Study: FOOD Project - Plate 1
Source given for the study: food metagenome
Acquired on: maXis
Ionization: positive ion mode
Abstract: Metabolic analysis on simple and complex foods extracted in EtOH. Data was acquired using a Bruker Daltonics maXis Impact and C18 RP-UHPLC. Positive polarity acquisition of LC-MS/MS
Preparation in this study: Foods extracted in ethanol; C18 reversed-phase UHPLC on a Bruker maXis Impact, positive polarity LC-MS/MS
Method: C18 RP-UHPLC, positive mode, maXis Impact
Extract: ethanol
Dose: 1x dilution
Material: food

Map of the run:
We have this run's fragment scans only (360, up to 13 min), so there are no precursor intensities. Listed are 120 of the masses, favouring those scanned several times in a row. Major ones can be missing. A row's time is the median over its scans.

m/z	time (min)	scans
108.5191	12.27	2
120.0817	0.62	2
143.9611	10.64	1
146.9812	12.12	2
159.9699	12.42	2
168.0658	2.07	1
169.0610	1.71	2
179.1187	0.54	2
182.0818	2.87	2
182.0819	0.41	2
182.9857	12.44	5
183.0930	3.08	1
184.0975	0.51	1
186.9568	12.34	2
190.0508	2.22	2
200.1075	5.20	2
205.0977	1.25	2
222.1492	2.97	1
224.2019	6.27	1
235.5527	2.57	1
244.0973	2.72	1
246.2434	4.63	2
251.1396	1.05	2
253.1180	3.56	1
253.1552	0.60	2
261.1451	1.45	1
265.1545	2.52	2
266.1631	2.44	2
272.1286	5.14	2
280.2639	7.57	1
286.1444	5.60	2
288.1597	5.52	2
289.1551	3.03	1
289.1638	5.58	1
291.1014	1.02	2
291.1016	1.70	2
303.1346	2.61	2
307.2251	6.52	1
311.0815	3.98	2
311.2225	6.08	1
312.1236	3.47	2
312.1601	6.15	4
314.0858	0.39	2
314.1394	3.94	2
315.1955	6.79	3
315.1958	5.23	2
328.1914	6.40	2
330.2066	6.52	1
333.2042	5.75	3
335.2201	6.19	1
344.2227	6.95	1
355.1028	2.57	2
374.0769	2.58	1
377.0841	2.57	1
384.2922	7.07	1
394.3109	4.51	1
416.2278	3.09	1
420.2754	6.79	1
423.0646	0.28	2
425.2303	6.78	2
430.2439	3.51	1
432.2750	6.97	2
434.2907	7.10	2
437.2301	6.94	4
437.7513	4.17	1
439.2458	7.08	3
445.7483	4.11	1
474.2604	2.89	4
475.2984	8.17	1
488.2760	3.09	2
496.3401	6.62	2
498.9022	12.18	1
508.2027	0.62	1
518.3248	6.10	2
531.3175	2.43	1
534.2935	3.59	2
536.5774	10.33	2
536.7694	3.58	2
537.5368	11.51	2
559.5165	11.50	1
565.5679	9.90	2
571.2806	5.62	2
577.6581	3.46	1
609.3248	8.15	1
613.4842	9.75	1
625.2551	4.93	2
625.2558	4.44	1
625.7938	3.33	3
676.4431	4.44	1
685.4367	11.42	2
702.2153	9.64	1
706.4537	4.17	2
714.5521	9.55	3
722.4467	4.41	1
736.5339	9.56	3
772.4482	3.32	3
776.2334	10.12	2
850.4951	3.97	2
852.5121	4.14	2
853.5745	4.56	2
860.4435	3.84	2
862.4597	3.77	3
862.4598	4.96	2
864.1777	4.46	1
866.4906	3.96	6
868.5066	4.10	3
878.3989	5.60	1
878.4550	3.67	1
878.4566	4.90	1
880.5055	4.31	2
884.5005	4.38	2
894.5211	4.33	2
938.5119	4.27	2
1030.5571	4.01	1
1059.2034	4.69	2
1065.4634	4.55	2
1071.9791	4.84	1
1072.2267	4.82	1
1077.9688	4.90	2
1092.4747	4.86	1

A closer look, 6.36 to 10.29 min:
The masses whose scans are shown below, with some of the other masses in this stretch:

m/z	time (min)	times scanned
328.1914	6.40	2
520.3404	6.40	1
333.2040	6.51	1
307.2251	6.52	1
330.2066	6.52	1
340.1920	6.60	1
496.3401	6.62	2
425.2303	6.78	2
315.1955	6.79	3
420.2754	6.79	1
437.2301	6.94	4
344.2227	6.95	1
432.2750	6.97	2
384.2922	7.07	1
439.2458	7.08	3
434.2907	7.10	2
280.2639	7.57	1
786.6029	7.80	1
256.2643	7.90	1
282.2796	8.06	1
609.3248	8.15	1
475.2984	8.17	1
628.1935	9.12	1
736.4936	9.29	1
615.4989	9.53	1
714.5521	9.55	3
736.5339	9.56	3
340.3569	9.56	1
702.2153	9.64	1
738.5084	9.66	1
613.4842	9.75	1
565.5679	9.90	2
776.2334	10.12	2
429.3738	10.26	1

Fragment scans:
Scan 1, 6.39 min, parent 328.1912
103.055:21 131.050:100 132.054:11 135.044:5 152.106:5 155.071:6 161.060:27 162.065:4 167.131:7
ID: Composition C20H26NO3+; not identified further. Class: Benzodioxoles.
Peak assignments: 103.055: C8H7+; 131.050: C9H7O+; 135.044: C8H7O2+; 155.071: C8H11O3+; 161.060: C10H9O2+

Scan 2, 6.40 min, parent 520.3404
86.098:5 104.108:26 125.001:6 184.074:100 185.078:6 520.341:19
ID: [M+H]+ of LPC 18:2, C26H50NO7P (rule-based lipid annotation).
Peak assignments: 104.108: C5H14NO+; 125.001: C2H6O4P+; 184.074: C5H15NO4P+; 520.341: C26H51NO7P+ (precursor)

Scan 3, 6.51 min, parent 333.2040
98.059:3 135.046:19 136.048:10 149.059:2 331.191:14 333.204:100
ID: Best ion formula, uncertain: C18H30NaO4+.

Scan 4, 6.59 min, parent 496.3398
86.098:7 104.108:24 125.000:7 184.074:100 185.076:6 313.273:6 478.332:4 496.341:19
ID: Fragments are those of a lysophosphatidylcholine. Mass fits LPC 16:0, C24H50NO7P, as [M+H]+.
Peak assignments: 86.098: C5H12N+; 104.108: C5H14NO+; 125.000: C2H6O4P+; 184.074: C5H15NO4P+; 478.332: C24H49NO6P+; 496.341: C24H51NO7P+ (precursor)

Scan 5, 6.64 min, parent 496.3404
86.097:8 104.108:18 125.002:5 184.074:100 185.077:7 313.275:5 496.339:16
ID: Lipid: LPC 16:0 (C24H50NO7P, [M+H]+).
Peak assignments: 86.097: C5H12N+; 104.108: C5H14NO+; 184.074: C5H15NO4P+; 313.275: C19H37O3+; 496.339: C24H51NO7P+ (precursor)

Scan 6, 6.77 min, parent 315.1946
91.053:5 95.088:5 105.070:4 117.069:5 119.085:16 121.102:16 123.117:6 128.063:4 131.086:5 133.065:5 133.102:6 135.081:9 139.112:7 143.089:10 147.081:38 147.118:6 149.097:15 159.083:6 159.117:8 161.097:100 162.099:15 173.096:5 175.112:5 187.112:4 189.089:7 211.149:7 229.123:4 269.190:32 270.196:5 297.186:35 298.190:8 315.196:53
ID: Composition C20H27O3+; not identified further.
Peak assignments: 105.070: C8H9+; 121.102: C9H13+; 123.117: C9H15+; 131.086: C10H11+; 133.065: C9H9O+; 133.102: C10H13+; 135.081: C9H11O+; 139.112: C9H15O+; 147.081: C10H11O+; 147.118: C11H15+; 149.097: C10H13O+; 159.117: C12H15+; 161.097: C11H13O+; 173.096: C12H13O+; 187.112: C13H15O+; 211.149: C16H19+; 229.123: C15H17O2+; 269.190: C19H25O+; 297.186: C20H25O2+; 315.196: C20H27O3+ (precursor)

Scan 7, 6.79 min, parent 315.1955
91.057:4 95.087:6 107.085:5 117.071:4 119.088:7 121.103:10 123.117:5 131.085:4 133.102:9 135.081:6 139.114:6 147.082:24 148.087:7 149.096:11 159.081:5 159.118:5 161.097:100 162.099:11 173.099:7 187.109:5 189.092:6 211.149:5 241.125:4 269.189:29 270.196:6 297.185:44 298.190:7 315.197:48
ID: Composition C20H27O3+; not identified further.
Peak assignments: 95.087: C7H11+; 107.085: C8H11+; 117.071: C9H9+; 121.103: C9H13+; 123.117: C9H15+; 131.085: C10H11+; 133.102: C10H13+; 135.081: C9H11O+; 147.082: C10H11O+; 149.096: C10H13O+; 159.081: C11H11O+; 159.118: C12H15+; 161.097: C11H13O+; 189.092: C12H13O2+; 211.149: C16H19+; 297.185: C20H25O2+; 315.197: C20H27O3+ (precursor)

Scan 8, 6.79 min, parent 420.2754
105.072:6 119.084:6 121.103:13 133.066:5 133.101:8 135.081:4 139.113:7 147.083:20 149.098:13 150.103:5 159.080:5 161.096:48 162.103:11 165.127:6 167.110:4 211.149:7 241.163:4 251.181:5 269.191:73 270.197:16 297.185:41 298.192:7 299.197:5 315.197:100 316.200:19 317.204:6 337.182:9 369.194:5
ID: Ion C24H38NO5+, likely [M+NH4]+ of C24H34O5; structure open. Class: Prenol lipids.
Peak assignments: 133.066: C9H9O+; 133.101: C10H13+; 135.081: C9H11O+; 139.113: C9H15O+; 149.098: C10H13O+; 161.096: C11H13O+; 211.149: C16H19+; 269.191: C19H25O+; 315.197: C20H27O3+

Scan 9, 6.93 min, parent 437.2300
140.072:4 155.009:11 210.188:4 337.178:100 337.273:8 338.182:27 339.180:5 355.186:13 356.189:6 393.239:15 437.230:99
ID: Ion C25H34NaO5+, likely [M+Na]+ of C25H34O5; structure open. Class: Prenol lipids. This ion alone may not settle the call.
Peak assignments: 337.178: C20H26NaO3+; 437.230: C25H34NaO5+ (precursor)

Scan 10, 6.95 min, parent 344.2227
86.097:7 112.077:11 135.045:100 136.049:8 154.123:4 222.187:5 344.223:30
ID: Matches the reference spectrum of Piperolein B. Formula C21H29NO3, ion [M+H]+, structure O=C(CCCCCCC=Cc1ccc2c(c1)OCO2)N1CCCCC1. Compound class: Benzodioxoles.
Peak assignments: 86.097: C5H12N+ (piece *N1CCCCC1); 112.077: C6H10NO+ (piece *C(=O)N1CCCCC1); 135.045: C8H7O2+; 154.123: C9H16NO+ (piece *CCCC(=O)N1CCCCC1); 222.187: C14H24NO+ (piece *C=CCCCCCCC(=O)N1CCCCC1); 344.223: C21H30NO3+ (precursor)

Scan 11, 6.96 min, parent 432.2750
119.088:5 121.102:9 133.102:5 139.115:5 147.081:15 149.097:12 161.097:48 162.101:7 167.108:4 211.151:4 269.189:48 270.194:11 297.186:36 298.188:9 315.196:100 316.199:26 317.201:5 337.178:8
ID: Appears at about the same time as scan 9, and together they fit one molecule, C25H34O5, as [M+Na]+ there and [M+NH4]+ here. The ion is then C25H38NO5+.
Peak assignments: 121.102: C9H13+; 133.102: C10H13+; 147.081: C10H11O+; 149.097: C10H13O+; 161.097: C11H13O+; 167.108: C10H15O2+; 297.186: C20H25O2+; 315.196: C20H27O3+

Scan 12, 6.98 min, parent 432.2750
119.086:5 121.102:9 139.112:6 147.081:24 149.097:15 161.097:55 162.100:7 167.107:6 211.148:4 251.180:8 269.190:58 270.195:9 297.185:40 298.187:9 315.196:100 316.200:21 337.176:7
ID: Appears at about the same time as scan 9, and together they fit one molecule, C25H34O5, as [M+Na]+ there and [M+NH4]+ here. The ion is then C25H38NO5+.
Peak assignments: 119.086: C9H11+; 121.102: C9H13+; 139.112: C9H15O+; 147.081: C10H11O+; 149.097: C10H13O+; 161.097: C11H13O+; 167.107: C10H15O2+; 251.180: C19H23+; 269.190: C19H25O+; 297.185: C20H25O2+; 315.196: C20H27O3+

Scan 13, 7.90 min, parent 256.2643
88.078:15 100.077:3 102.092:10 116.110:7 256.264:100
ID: Composition C16H34NO+; not identified further. A better scan would help confirm this.

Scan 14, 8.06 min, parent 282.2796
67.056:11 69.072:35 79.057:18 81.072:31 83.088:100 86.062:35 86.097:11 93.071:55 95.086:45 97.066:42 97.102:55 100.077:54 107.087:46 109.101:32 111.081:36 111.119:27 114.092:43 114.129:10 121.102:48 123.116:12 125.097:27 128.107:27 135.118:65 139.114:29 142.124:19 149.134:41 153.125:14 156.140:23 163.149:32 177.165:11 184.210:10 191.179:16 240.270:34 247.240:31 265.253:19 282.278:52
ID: Losses from the precursor: C2H2O to 240.270. Small ions: 142.124 C8H16NO+, 125.097 C8H13O+, 114.129 C7H16N+, 114.092 C6H12NO+, 111.081 C7H11O+, 109.101 C8H13+, 100.077 C5H10NO+, 97.102 C7H13+, 97.066 C6H9O+, 95.086 C7H11+, 86.097 C5H12N+.

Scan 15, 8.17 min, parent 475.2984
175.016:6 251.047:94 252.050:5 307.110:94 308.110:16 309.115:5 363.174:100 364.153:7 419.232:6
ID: Composition C28H44O4P+; not identified further. A better scan would help confirm this.

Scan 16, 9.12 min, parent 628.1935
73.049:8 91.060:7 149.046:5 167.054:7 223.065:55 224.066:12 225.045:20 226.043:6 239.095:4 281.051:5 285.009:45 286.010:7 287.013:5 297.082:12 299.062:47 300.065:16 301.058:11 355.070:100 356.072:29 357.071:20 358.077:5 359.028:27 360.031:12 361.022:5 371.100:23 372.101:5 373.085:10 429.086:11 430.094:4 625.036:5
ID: Reads as siloxane background ion.

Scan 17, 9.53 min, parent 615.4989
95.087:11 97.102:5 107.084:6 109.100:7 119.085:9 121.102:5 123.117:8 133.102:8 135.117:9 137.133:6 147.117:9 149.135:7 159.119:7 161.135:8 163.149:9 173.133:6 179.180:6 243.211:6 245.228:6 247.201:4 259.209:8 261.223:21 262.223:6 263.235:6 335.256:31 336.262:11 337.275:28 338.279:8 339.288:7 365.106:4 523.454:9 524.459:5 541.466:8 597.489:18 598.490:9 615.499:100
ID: Composition C39H67O5+; not identified further. Class: Glycerolipids.
Peak assignments: 97.102: C7H13+; 119.085: C9H11+; 121.102: C9H13+; 123.117: C9H15+; 133.102: C10H13+; 135.117: C10H15+; 137.133: C10H17+; 147.117: C11H15+; 159.119: C12H15+; 163.149: C12H19+; 173.133: C13H17+; 179.180: C13H23+; 245.228: C18H29+; 261.223: C18H29O+; 337.275: C21H37O3+; 523.454: C36H59O2+; 541.466: C36H61O3+; 597.489: C39H65O4+; 615.499: C39H67O5+ (precursor)

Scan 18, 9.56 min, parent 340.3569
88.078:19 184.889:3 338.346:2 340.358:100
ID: Best ion formula, uncertain: C22H46NO+. A better scan would help confirm this.

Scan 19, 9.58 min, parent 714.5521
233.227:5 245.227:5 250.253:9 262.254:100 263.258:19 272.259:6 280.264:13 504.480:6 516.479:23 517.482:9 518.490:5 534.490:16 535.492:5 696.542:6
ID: Tentatively the lipid HexCer 34:2;O3 (C40H75NO9, [M+H]+).
Peak assignments: 233.227: C17H29+; 245.227: C18H29+; 262.254: C18H32N+; 272.259: C16H34NO2+; 280.264: C18H34NO+; 504.480: C33H62NO2+; 516.479: C34H62NO2+; 534.490: C34H64NO3+; 696.542: C40H74NO8+

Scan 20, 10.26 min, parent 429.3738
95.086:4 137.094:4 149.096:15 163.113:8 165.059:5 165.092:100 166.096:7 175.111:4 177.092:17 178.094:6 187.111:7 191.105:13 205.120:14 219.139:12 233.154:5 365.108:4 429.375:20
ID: Composition C29H49O2+; not identified further. Class: Prenol lipids.
Peak assignments: 95.086: C7H11+; 149.096: C10H13O+; 163.113: C11H15O+; 165.092: C10H13O2+; 177.092: C11H13O2+; 219.139: C14H19O2+; 233.154: C15H21O2+; 429.375: C29H49O2+ (precursor)
Possible structures for C29H48O2 [M+H]+ (probability): Cc1c(C)c2c(c(C)c1O)CCC(C)(C=CCC(C)CCCC(C)CCCC(C)C)O2: 26%; not listed: 74%

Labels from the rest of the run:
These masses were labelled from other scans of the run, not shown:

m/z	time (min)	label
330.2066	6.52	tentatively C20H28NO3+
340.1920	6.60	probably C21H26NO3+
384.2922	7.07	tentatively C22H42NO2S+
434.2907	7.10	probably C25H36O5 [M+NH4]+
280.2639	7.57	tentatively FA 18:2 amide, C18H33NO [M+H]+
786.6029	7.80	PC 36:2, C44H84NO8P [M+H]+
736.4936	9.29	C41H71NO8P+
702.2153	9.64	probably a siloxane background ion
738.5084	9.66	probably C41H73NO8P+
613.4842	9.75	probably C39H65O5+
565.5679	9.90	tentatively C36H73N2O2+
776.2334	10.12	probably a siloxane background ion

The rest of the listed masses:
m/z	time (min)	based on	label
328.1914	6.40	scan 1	C20H26NO3+
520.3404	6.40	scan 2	LPC 18:2, C26H50NO7P [M+H]+
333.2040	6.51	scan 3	tentatively C18H30NaO4+
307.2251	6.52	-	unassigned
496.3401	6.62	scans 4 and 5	LPC 16:0, C24H50NO7P [M+H]+
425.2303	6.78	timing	probably [M+Na]+ of the molecule that gives 420.2754 (C24H34O5)
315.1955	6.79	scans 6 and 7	C20H27O3+
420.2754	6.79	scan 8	probably C24H34O5 [M+NH4]+
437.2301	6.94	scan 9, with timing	probably [M+Na]+ of the molecule that gives 432.2750 (C25H34O5)
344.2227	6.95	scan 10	putatively Piperolein B, C21H29NO3 [M+H]+
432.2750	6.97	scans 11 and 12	probably C25H34O5 [M+NH4]+
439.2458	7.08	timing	probably [M+Na]+ of the molecule that gives 434.2907 (C25H36O5)
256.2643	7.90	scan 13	probably C16H34NO+
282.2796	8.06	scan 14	unassigned
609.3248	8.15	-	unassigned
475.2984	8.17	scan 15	probably C28H44O4P+
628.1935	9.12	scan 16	probably a siloxane background ion
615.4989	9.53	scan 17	C39H67O5+
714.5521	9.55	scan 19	tentatively HexCer 34:2;O3, C40H75NO9 [M+H]+
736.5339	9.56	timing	probably [M+Na]+ of the molecule that gives 714.5521 (tentatively HexCer 34:2;O3)
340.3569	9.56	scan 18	tentatively C22H46NO+
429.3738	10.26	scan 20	C29H49O2+

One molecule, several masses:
- At 6.79 min, 2 masses probably come from one molecule, C24H34O5: 420.2754 [M+NH4]+ and 425.2303 [M+Na]+.
- At 6.97 min, 2 masses probably come from one molecule, C25H34O5: 432.2750 [M+NH4]+ and 437.2301 [M+Na]+.
- At 7.10 min, 2 masses probably come from one molecule, C25H36O5: 434.2907 [M+NH4]+ and 439.2458 [M+Na]+.
- At 9.55 min, 2 masses probably come from one molecule, tentatively HexCer 34:2;O3 (C40H75NO9): 714.5521 [M+H]+ and 736.5339 [M+Na]+.